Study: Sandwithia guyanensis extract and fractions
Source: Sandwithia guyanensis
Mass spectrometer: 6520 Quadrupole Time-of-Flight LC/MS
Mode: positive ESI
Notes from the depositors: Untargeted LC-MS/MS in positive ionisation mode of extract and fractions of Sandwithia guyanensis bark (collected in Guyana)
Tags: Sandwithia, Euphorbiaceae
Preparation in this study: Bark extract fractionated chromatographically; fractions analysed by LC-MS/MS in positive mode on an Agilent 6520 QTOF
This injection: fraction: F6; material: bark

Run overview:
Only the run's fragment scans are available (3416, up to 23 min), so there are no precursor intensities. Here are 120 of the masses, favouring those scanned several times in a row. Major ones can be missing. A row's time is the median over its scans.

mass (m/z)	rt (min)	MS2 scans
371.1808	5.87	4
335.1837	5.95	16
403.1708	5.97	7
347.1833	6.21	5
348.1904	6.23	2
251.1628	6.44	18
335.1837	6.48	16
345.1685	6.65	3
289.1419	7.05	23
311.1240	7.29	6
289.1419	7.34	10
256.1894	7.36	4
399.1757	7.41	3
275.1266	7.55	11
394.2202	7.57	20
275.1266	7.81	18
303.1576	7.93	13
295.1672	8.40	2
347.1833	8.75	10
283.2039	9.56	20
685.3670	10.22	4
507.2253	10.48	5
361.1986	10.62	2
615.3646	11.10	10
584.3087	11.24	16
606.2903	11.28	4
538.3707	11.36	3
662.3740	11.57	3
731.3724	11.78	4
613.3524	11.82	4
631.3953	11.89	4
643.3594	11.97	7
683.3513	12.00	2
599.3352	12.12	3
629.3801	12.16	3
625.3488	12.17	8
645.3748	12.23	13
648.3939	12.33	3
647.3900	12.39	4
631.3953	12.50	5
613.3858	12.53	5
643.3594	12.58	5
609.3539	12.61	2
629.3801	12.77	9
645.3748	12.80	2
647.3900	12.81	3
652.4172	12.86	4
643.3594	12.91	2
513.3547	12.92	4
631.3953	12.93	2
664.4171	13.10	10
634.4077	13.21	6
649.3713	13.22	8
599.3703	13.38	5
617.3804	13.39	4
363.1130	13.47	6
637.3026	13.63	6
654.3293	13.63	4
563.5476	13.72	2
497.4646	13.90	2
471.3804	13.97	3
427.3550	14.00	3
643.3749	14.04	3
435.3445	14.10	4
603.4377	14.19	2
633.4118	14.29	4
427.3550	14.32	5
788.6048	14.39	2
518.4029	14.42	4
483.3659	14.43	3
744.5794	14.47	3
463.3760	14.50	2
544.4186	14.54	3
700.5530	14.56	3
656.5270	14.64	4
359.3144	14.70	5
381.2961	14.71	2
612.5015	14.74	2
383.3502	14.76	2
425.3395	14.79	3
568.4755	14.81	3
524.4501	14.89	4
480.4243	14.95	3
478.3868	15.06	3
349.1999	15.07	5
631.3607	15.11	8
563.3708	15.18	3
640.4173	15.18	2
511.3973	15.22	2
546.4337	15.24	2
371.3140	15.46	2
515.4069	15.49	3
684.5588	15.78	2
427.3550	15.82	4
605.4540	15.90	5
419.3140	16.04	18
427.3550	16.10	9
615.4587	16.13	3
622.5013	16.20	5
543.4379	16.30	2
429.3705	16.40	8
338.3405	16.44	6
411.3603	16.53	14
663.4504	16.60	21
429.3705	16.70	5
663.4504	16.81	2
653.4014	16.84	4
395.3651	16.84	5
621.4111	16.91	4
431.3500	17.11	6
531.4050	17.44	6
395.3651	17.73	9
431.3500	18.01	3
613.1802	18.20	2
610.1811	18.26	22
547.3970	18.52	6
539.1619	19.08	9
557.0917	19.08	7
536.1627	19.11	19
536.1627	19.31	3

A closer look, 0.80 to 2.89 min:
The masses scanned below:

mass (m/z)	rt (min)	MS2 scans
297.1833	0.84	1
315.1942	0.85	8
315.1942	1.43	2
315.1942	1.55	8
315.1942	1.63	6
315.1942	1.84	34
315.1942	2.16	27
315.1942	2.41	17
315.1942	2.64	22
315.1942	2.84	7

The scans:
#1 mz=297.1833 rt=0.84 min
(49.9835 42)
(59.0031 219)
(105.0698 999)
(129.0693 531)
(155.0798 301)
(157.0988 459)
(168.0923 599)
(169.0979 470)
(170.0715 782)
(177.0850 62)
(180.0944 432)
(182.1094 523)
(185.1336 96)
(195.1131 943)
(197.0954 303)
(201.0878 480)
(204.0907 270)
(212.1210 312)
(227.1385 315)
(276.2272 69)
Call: Ion formula probably C20H25O2+.

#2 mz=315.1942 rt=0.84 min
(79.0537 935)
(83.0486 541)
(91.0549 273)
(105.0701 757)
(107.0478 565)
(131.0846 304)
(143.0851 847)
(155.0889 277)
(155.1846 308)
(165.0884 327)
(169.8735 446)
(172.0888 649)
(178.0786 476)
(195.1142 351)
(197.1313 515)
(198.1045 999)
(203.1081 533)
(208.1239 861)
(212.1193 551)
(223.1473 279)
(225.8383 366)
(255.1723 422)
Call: The ion is C20H27O3+.
Peak formulas, by exact mass:
- 223.1473: C17H19+ loss of C3H8O3
- 212.1193: C15H16O+•
- 208.1239: C16H16+•
- 198.1045: C14H14O+•
- 172.0888: C12H12O+•
- 143.0851: C11H11+ loss of C9H16O3
- 131.0846: C10H11+ loss of C10H16O3
- 105.0701: C8H9+
- 91.0549: C7H7+
- 83.0486: C5H7O+
- 79.0537: C6H7+

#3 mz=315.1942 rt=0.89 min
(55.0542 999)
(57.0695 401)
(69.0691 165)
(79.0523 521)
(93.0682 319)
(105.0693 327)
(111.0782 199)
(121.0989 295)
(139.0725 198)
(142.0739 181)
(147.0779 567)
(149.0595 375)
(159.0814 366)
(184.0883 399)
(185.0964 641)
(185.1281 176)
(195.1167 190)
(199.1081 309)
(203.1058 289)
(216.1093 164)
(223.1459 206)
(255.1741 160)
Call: The ion is C20H27O3+.
Possible structures for C20H26O3 [M+H]+ (probability):
- Jolkinolide A, CC1=C2C(=CC3C4(C)CCCC(C)(C)C4CCC34OC24)OC1=O, p=0.10
- not listed, p=0.90
Peak formulas, by exact mass:
- 255.1741: C18H23O+ loss of C2H4O2
- 203.1058: C13H15O2+ loss of C7H12O
- 195.1167: C15H15+ loss of C5H12O3
- 185.0964: C13H13O+ loss of C7H14O2
- 184.0883: C13H12O+•
- 159.0814: C11H11O+ loss of C9H16O2
- 149.0595: C9H9O2+ loss of C11H18O
- 105.0693: C8H9+
- 69.0691: C5H9+
- 57.0695: C4H9+
- 55.0542: C4H7+

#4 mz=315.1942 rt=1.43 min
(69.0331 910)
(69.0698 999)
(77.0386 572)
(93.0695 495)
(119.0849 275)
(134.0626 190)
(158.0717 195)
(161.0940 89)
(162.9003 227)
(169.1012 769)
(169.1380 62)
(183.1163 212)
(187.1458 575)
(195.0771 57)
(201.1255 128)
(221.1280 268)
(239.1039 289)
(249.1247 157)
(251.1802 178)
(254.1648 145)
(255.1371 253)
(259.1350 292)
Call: The ion is C20H27O3+.
Peak formulas, by exact mass:
- 255.1371: C17H19O2+ loss of C3H8O
- 251.1802: C19H23+ loss of CH2O2 + H2O
- 183.1163: C14H15+ loss of C6H12O3
- 169.1012: C13H13+ loss of C7H14O3
- 158.0717: C11H10O+•
- 119.0849: C9H11+ loss of C11H16O3
- 93.0695: C7H9+
- 77.0386: C6H5+
- 69.0698: C5H9+
- 69.0331: C4H5O+

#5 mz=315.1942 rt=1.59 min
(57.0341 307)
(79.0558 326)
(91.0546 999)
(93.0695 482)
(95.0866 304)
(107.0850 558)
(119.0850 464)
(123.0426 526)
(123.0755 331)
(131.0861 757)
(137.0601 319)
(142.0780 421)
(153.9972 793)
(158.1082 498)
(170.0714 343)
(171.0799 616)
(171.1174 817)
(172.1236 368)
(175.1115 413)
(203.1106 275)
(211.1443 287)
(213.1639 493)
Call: The ion is C20H27O3+.
Peak formulas, by exact mass:
- 213.1639: C16H21+ loss of C4H6O3
- 175.1115: C12H15O+ loss of C8H12O2
- 171.1174: C13H15+ loss of C7H12O3
- 171.0799: C12H11O+ loss of C8H16O2
- 158.1082: C12H14+•
- 142.0780: C11H10+•
- 137.0601: C8H9O2+ loss of C12H18O
- 131.0861: C10H11+ loss of C10H16O3
- 119.0850: C9H11+ loss of C11H16O3
- 107.0850: C8H11+
- 93.0695: C7H9+
- 91.0546: C7H7+
- 57.0341: C3H5O+

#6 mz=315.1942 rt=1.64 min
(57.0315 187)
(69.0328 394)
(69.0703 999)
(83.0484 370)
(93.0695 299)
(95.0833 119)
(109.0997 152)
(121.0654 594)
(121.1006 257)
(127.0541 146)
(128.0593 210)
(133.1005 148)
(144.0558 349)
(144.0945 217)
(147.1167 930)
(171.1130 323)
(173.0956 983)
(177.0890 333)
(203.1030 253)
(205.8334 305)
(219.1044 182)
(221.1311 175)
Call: The ion is C20H27O3+.
Possible structures for C20H26O3 [M+H]+ (probability):
- Jolkinolide A, CC1=C2C(=CC3C4(C)CCCC(C)(C)C4CCC34OC24)OC1=O, p=0.15
- not listed, p=0.85
Peak formulas, by exact mass:
- 173.0956: C12H13O+ loss of C8H14O2
- 147.1167: C11H15+ loss of C9H12O3
- 133.1005: C10H13+ loss of C10H14O3
- 127.0541: C10H7+ loss of C10H20O3
- 121.0654: C8H9O+ loss of C12H18O2
- 93.0695: C7H9+
- 83.0484: C5H7O+
- 69.0703: C5H9+
- 69.0328: C4H5O+

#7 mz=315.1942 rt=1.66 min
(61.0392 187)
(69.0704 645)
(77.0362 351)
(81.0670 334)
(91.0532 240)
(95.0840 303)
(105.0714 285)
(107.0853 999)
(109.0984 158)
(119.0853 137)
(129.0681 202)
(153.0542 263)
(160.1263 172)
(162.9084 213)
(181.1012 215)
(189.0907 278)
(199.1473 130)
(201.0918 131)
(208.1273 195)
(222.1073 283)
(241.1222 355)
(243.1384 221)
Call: The ion is C20H27O3+.
Possible structures for C20H26O3 [M+H]+ (probability):
- Jolkinolide A, CC1=C2C(=CC3C4(C)CCCC(C)(C)C4CCC34OC24)OC1=O, p=0.17
- not listed, p=0.83
Peak formulas, by exact mass:
- 243.1384: C16H19O2+ loss of C4H8O
- 241.1222: C16H17O2+ loss of C4H10O
- 201.0918: C13H13O2+ loss of C7H14O
- 199.1473: C15H19+ loss of C5H8O3
- 189.0907: C12H13O2+ loss of C8H14O
- 181.1012: C14H13+ loss of C6H14O3
- 153.0542: C8H9O3+ loss of C12H18
- 119.0853: C9H11+ loss of C11H16O3
- 107.0853: C8H11+
- 69.0704: C5H9+

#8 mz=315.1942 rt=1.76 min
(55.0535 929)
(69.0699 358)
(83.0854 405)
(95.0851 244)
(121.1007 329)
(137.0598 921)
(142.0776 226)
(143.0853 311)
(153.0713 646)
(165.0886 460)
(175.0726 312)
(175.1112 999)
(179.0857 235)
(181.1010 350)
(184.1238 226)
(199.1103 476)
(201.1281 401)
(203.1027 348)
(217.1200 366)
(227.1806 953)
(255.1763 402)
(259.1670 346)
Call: The ion is C20H27O3+.
Peak formulas, by exact mass:
- 227.1806: C17H23+ loss of C3H4O3
- 201.1281: C14H17O+ loss of C6H10O2
- 184.1238: C14H16+•
- 181.1010: C14H13+ loss of C6H14O3
- 175.1112: C12H15O+ loss of C8H12O2
- 143.0853: C11H11+ loss of C9H16O3
- 142.0776: C11H10+•
- 137.0598: C8H9O2+ loss of C12H18O
- 95.0851: C7H11+
- 83.0854: C6H11+
- 69.0699: C5H9+
- 55.0535: C4H7+

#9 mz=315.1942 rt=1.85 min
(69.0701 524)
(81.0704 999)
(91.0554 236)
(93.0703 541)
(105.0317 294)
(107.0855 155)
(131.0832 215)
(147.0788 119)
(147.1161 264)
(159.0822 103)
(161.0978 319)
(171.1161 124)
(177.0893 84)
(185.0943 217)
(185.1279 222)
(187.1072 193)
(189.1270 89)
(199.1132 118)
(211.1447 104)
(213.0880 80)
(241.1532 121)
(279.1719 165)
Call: The ion is C20H27O3+.
Peak formulas, by exact mass:
- 189.1270: C13H17O+ loss of C7H10O2
- 171.1161: C13H15+ loss of C7H12O3
- 147.1161: C11H15+ loss of C9H12O3
- 107.0855: C8H11+
- 93.0703: C7H9+
- 81.0704: C6H9+
- 69.0701: C5H9+

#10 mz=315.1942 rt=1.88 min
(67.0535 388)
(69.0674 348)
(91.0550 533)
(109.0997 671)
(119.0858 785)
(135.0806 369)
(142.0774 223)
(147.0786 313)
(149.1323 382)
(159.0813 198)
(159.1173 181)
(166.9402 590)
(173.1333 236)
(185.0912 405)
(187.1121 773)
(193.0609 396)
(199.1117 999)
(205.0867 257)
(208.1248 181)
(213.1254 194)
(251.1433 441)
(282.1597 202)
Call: The ion is C20H27O3+.
Peak formulas, by exact mass:
- 251.1433: C18H19O+
- 208.1248: C16H16+•
- 205.0867: C12H13O3+ loss of C8H14
- 199.1117: C14H15O+ loss of C6H12O2
- 187.1121: C13H15O+ loss of C7H12O2
- 173.1333: C13H17+ loss of C7H10O3
- 159.1173: C12H15+ loss of C8H12O3
- 159.0813: C11H11O+ loss of C9H16O2
- 149.1323: C11H17+ loss of C9H10O3
- 142.0774: C11H10+•
- 135.0806: C9H11O+ loss of C11H16O2
- 119.0858: C9H11+ loss of C11H16O3
- 91.0550: C7H7+
- 67.0535: C5H7+

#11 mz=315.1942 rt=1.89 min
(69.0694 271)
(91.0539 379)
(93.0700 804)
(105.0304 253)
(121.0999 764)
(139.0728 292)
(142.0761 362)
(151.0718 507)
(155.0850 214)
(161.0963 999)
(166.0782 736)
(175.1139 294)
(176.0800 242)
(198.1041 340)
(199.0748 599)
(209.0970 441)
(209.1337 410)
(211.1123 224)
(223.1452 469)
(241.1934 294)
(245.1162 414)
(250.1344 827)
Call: The ion is C20H27O3+.
Possible structures for C20H26O3 [M+H]+ (probability):
- C#CC1(O)CCC2C3CC(O)C4=CC(=O)CCC4C3CCC21C, p=0.09
- C#CC1(O)CCC2C3CCC4=CC(=O)CCC4(O)C3CCC21C, p=0.09
- 4-Oxoretinoic acid, CC(C=CC1=C(C)C(=O)CCC1(C)C)=CC=CC(C)=CC(=O)O, p=0.09
- not listed, p=0.73
Peak formulas, by exact mass:
- 250.1344: C18H18O+•
- 245.1162: C15H17O3+ loss of C5H10
- 211.1123: C15H15O+ loss of C5H12O2
- 199.0748: C13H11O2+ loss of C7H16O
- 198.1041: C14H14O+•
- 166.0782: C13H10+•
- 161.0963: C11H13O+ loss of C9H14O2
- 155.0850: C12H11+ loss of C8H16O3
- 93.0700: C7H9+
- 91.0539: C7H7+
- 69.0694: C5H9+

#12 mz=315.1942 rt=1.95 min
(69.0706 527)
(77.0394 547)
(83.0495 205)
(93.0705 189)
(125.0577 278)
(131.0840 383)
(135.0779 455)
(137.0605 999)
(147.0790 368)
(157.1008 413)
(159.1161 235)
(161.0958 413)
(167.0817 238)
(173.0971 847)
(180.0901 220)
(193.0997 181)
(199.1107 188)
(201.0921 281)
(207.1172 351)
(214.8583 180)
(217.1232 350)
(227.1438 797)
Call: The ion is C20H27O3+.
Peak formulas, by exact mass:
- 227.1438: C16H19O+ loss of C4H8O2
- 217.1232: C14H17O2+ loss of C6H10O
- 173.0971: C12H13O+ loss of C8H14O2
- 161.0958: C11H13O+ loss of C9H14O2
- 159.1161: C12H15+ loss of C8H12O3
- 157.1008: C12H13+ loss of C8H14O3
- 137.0605: C8H9O2+ loss of C12H18O
- 93.0705: C7H9+
- 83.0495: C5H7O+
- 77.0394: C6H5+
- 69.0706: C5H9+

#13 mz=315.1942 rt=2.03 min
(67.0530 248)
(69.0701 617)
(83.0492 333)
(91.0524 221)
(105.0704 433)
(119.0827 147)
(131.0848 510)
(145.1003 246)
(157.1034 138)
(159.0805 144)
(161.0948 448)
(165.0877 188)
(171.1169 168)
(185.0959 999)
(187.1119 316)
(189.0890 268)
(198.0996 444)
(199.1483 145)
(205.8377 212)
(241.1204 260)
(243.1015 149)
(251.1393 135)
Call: The ion is C20H27O3+.
Peak formulas, by exact mass:
- 243.1015: C15H15O3+ loss of C5H12
- 199.1483: C15H19+ loss of C5H8O3
- 187.1119: C13H15O+ loss of C7H12O2
- 185.0959: C13H13O+ loss of C7H14O2
- 171.1169: C13H15+ loss of C7H12O3
- 159.0805: C11H11O+ loss of C9H16O2
- 145.1003: C11H13+ loss of C9H14O3
- 131.0848: C10H11+ loss of C10H16O3
- 105.0704: C8H9+
- 83.0492: C5H7O+
- 69.0701: C5H9+

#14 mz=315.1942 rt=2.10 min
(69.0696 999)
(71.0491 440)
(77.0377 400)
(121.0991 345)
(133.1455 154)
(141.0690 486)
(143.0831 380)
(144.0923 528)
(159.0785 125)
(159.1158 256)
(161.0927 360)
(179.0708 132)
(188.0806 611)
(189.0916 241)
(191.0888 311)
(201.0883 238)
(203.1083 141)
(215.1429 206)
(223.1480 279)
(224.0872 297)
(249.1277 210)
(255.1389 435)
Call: The ion is C20H27O3+.
Possible structures for C20H26O3 [M+H]+ (probability):
- Jolkinolide A, CC1=C2C(=CC3C4(C)CCCC(C)(C)C4CCC34OC24)OC1=O, p=0.18
- not listed, p=0.82
Peak formulas, by exact mass:
- 255.1389: C17H19O2+ loss of C3H8O
- 249.1277: C18H17O+
- 223.1480: C17H19+ loss of C3H8O3
- 215.1429: C15H19O+ loss of C5H8O2
- 189.0916: C12H13O2+ loss of C8H14O
- 179.0708: C10H11O3+ loss of C10H16
- 141.0690: C11H9+ loss of C9H18O3
- 77.0377: C6H5+
- 71.0491: C4H7O+
- 69.0696: C5H9+

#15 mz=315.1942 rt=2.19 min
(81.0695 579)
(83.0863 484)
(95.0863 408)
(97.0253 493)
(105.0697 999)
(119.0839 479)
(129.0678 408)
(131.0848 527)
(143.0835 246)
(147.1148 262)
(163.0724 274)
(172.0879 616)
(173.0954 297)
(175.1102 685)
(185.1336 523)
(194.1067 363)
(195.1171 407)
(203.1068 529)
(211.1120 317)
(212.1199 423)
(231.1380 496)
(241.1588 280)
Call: The ion is C20H27O3+.
Peak formulas, by exact mass:
- 241.1588: C17H21O+ loss of C3H6O2
- 231.1380: C15H19O2+ loss of C5H8O
- 212.1199: C15H16O+•
- 211.1120: C15H15O+ loss of C5H12O2
- 203.1068: C13H15O2+ loss of C7H12O
- 195.1171: C15H15+ loss of C5H12O3
- 173.0954: C12H13O+ loss of C8H14O2
- 172.0879: C12H12O+•
- 131.0848: C10H11+ loss of C10H16O3
- 105.0697: C8H9+
- 95.0863: C7H11+
- 83.0863: C6H11+
- 81.0695: C6H9+

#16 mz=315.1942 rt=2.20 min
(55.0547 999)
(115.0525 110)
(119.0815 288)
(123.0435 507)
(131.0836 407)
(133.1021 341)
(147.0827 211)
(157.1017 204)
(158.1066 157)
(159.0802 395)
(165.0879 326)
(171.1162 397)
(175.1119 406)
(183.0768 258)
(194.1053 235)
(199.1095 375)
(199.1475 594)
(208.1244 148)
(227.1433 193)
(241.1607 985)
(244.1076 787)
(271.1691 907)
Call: The ion is C20H27O3+.
Peak formulas, by exact mass:
- 271.1691: C18H23O2+ loss of C2H4O
- 227.1433: C16H19O+ loss of C4H8O2
- 208.1244: C16H16+•
- 199.1475: C15H19+ loss of C5H8O3
- 175.1119: C12H15O+ loss of C8H12O2
- 171.1162: C13H15+ loss of C7H12O3
- 159.0802: C11H11O+ loss of C9H16O2
- 157.1017: C12H13+ loss of C8H14O3
- 133.1021: C10H13+ loss of C10H14O3
- 123.0435: C7H7O2+ loss of C13H20O
- 55.0547: C4H7+

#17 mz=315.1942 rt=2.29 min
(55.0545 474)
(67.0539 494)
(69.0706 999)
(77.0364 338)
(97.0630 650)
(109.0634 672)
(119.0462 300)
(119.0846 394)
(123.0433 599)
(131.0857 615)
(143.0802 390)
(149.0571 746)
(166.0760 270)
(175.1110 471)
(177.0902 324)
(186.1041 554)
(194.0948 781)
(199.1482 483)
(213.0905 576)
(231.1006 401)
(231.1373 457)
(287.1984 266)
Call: The ion is C20H27O3+.
Peak formulas, by exact mass:
- 231.1373: C15H19O2+ loss of C5H8O
- 231.1006: C14H15O3+ loss of C6H12
- 213.0905: C14H13O2+ loss of C6H14O
- 199.1482: C15H19+ loss of C5H8O3
- 194.0948: C11H14O3+•
- 186.1041: C13H14O+•
- 177.0902: C11H13O2+ loss of C9H14O
- 175.1110: C12H15O+ loss of C8H12O2
- 131.0857: C10H11+ loss of C10H16O3
- 123.0433: C7H7O2+ loss of C13H20O
- 119.0846: C9H11+ loss of C11H16O3
- 69.0706: C5H9+
- 67.0539: C5H7+
- 55.0545: C4H7+

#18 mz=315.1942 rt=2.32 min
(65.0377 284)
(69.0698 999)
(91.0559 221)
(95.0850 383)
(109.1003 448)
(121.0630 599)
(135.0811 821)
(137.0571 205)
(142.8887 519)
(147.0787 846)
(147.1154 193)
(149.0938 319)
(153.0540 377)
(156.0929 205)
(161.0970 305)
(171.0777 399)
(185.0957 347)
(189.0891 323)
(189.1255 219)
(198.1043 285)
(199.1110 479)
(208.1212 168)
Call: The ion is C20H27O3+.
Possible structures for C20H26O3 [M+H]+ (probability):
- CC1CC2C(C(O)CC3(C)C(=O)CCC23)C2(C)C=CC(=O)C=C12, p=0.18
- CC12C=CC(=O)C=C1CCC1C2C(O)CC2(C)C(C=O)CCC12, p=0.11
- CC1CC2C3CCC4=CC(=O)C=CC4(C)C3C(O)CC2(C)C1=O, p=0.09
- not listed, p=0.62
Peak formulas, by exact mass:
- 199.1110: C14H15O+ loss of C6H12O2
- 198.1043: C14H14O+•
- 185.0957: C13H13O+ loss of C7H14O2
- 161.0970: C11H13O+ loss of C9H14O2
- 156.0929: C12H12+•
- 153.0540: C8H9O3+ loss of C12H18
- 135.0811: C9H11O+ loss of C11H16O2
- 109.1003: C8H13+
- 95.0850: C7H11+
- 69.0698: C5H9+
- 65.0377: C5H5+

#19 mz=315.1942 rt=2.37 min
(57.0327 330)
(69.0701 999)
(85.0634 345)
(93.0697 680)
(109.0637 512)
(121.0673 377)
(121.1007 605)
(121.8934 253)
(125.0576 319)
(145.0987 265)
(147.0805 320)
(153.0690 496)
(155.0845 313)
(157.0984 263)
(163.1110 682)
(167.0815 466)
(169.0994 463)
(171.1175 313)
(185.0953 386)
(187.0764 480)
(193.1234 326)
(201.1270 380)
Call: The ion is C20H27O3+.
Possible structures for C20H26O3 [M+H]+ (probability):
- 4-Oxoretinoic acid, CC(C=CC1=C(C)C(=O)CCC1(C)C)=CC=CC(C)=CC(=O)O, p=0.06
- Jolkinolide A, CC1=C2C(=CC3C4(C)CCCC(C)(C)C4CCC34OC24)OC1=O, p=0.04
- not listed, p=0.90
Peak formulas, by exact mass:
- 201.1270: C14H17O+ loss of C6H10O2
- 193.1234: C12H17O2+ loss of C8H10O
- 187.0764: C12H11O2+ loss of C8H16O
- 185.0953: C13H13O+ loss of C7H14O2
- 171.1175: C13H15+ loss of C7H12O3
- 163.1110: C11H15O+ loss of C9H12O2
- 153.0690: C12H9+ loss of C8H18O3
- 147.0805: C10H11O+ loss of C10H16O2
- 93.0697: C7H9+
- 69.0701: C5H9+
- 57.0327: C3H5O+

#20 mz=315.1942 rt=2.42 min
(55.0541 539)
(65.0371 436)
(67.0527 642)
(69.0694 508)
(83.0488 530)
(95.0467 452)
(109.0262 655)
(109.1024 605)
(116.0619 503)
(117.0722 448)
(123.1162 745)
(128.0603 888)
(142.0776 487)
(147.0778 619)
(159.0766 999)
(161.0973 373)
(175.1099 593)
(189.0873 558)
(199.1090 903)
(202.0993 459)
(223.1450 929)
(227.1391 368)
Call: The ion is C20H27O3+. Some main peaks are unassigned, so the spectrum may be mixed.

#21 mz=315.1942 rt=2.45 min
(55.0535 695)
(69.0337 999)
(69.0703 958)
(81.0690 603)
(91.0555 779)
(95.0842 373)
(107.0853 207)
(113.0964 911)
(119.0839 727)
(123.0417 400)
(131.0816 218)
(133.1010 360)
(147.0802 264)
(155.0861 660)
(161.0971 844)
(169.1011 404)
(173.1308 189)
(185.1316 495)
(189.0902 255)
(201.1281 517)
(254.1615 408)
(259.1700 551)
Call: The ion is C20H27O3+.
Possible structures for C20H26O3 [M+H]+ (probability):
- Jolkinolide A, CC1=C2C(=CC3C4(C)CCCC(C)(C)C4CCC34OC24)OC1=O, p=0.18
- not listed, p=0.82
Peak formulas, by exact mass:
- 259.1700: C17H23O2+ loss of C3H4O
- 201.1281: C14H17O+ loss of C6H10O2
- 189.0902: C12H13O2+ loss of C8H14O
- 185.1316: C14H17+ loss of C6H10O3
- 169.1011: C13H13+ loss of C7H14O3
- 161.0971: C11H13O+ loss of C9H14O2
- 155.0861: C12H11+ loss of C8H16O3
- 147.0802: C10H11O+ loss of C10H16O2
- 133.1010: C10H13+ loss of C10H14O3
- 113.0964: C7H13O+
- 107.0853: C8H11+
- 81.0690: C6H9+
- 69.0703: C5H9+
- 69.0337: C4H5O+
- 55.0535: C4H7+

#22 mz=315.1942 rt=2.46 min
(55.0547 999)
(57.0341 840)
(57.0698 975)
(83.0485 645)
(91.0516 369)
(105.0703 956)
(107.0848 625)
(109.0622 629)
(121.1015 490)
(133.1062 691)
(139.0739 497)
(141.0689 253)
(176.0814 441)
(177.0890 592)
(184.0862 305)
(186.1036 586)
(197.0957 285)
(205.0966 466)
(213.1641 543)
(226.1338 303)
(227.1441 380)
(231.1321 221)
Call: The ion is C20H27O3+.
Peak formulas, by exact mass:
- 227.1441: C16H19O+ loss of C4H8O2
- 213.1641: C16H21+ loss of C4H6O3
- 197.0957: C14H13O+ loss of C6H14O2
- 186.1036: C13H14O+•
- 107.0848: C8H11+
- 105.0703: C8H9+
- 83.0485: C5H7O+
- 57.0698: C4H9+
- 57.0341: C3H5O+
- 55.0547: C4H7+

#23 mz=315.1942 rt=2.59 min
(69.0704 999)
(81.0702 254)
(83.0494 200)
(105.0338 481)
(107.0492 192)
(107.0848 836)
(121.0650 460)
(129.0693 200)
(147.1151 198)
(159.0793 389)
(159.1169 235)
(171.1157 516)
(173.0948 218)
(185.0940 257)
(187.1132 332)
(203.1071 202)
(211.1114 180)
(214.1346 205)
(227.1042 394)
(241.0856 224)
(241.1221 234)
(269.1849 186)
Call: The ion is C20H27O3+.
Peak formulas, by exact mass:
- 241.1221: C16H17O2+ loss of C4H10O
- 214.1346: C15H18O+•
- 211.1114: C15H15O+ loss of C5H12O2
- 203.1071: C13H15O2+ loss of C7H12O
- 159.1169: C12H15+ loss of C8H12O3
- 129.0693: C10H9+ loss of C10H18O3
- 121.0650: C8H9O+ loss of C12H18O2
- 107.0848: C8H11+
- 107.0492: C7H7O+
- 105.0338: C7H5O+
- 83.0494: C5H7O+
- 81.0702: C6H9+
- 69.0704: C5H9+

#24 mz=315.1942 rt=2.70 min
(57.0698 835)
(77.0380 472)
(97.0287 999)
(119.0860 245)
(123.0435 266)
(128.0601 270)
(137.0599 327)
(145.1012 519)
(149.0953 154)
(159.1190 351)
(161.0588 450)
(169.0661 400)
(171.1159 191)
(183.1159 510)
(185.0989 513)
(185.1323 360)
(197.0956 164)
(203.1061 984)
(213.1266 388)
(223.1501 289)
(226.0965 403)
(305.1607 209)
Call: The ion is C20H27O3+.
Peak formulas, by exact mass:
- 213.1266: C15H17O+ loss of C5H10O2
- 203.1061: C13H15O2+ loss of C7H12O
- 197.0956: C14H13O+ loss of C6H14O2
- 185.1323: C14H17+ loss of C6H10O3
- 161.0588: C10H9O2+ loss of C10H18O
- 149.0953: C10H13O+ loss of C10H14O2
- 145.1012: C11H13+ loss of C9H14O3
- 137.0599: C8H9O2+ loss of C12H18O
- 123.0435: C7H7O2+ loss of C13H20O
- 119.0860: C9H11+ loss of C11H16O3
- 97.0287: C5H5O2+
- 77.0380: C6H5+
- 57.0698: C4H9+

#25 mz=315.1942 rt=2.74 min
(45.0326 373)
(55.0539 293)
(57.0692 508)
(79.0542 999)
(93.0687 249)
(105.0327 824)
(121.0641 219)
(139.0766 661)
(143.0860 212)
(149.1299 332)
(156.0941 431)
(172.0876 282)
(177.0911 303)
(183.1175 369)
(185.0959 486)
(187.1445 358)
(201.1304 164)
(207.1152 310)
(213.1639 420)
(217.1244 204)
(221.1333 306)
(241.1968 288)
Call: The ion is C20H27O3+.
Peak formulas, by exact mass:
- 221.1333: C17H17+
- 213.1639: C16H21+ loss of C4H6O3
- 185.0959: C13H13O+ loss of C7H14O2
- 183.1175: C14H15+ loss of C6H12O3
- 177.0911: C11H13O2+ loss of C9H14O
- 172.0876: C12H12O+•
- 156.0941: C12H12+•
- 143.0860: C11H11+ loss of C9H16O3
- 121.0641: C8H9O+ loss of C12H18O2
- 105.0327: C7H5O+
- 79.0542: C6H7+
- 57.0692: C4H9+
- 55.0539: C4H7+
- 45.0326: C2H5O+

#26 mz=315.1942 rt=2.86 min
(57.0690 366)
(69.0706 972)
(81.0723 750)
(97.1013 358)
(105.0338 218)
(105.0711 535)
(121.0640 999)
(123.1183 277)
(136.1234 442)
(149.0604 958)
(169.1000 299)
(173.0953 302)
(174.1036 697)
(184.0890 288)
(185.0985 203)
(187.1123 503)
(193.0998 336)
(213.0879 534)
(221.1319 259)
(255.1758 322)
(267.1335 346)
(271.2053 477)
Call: The ion is C20H27O3+.
Possible structures for C20H26O3 [M+H]+ (probability):
- Jolkinolide A, CC1=C2C(=CC3C4(C)CCCC(C)(C)C4CCC34OC24)OC1=O, p=0.19
- not listed, p=0.81
Peak formulas, by exact mass:
- 271.2053: C19H27O+ loss of CO2
- 221.1319: C17H17+
- 187.1123: C13H15O+ loss of C7H12O2
- 184.0890: C13H12O+•
- 174.1036: C12H14O+•
- 173.0953: C12H13O+ loss of C8H14O2
- 149.0604: C9H9O2+ loss of C11H18O
- 121.0640: C8H9O+ loss of C12H18O2
- 105.0338: C7H5O+
- 97.1013: C7H13+
- 69.0706: C5H9+
- 57.0690: C4H9+

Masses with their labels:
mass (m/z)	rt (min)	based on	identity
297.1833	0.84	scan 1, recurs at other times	tentatively C20H25O2+ (perhaps background, or a peak's tail)
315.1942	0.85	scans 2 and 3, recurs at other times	C20H27O3+ (perhaps background, or a peak's tail)
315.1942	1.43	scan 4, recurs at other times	C20H27O3+ (perhaps background, or a peak's tail)
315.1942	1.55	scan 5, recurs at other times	C20H27O3+ (perhaps background, or a peak's tail)
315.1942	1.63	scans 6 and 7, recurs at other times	C20H27O3+ (perhaps background, or a peak's tail)
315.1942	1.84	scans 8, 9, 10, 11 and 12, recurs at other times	C20H27O3+ (perhaps background, or a peak's tail)
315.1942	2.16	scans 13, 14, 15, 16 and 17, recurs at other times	C20H27O3+ (perhaps background, or a peak's tail)
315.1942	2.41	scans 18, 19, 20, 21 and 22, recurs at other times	C20H27O3+ (perhaps background, or a peak's tail)
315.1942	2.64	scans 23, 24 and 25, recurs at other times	C20H27O3+ (perhaps background, or a peak's tail)
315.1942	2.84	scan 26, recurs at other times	C20H27O3+ (perhaps background, or a peak's tail)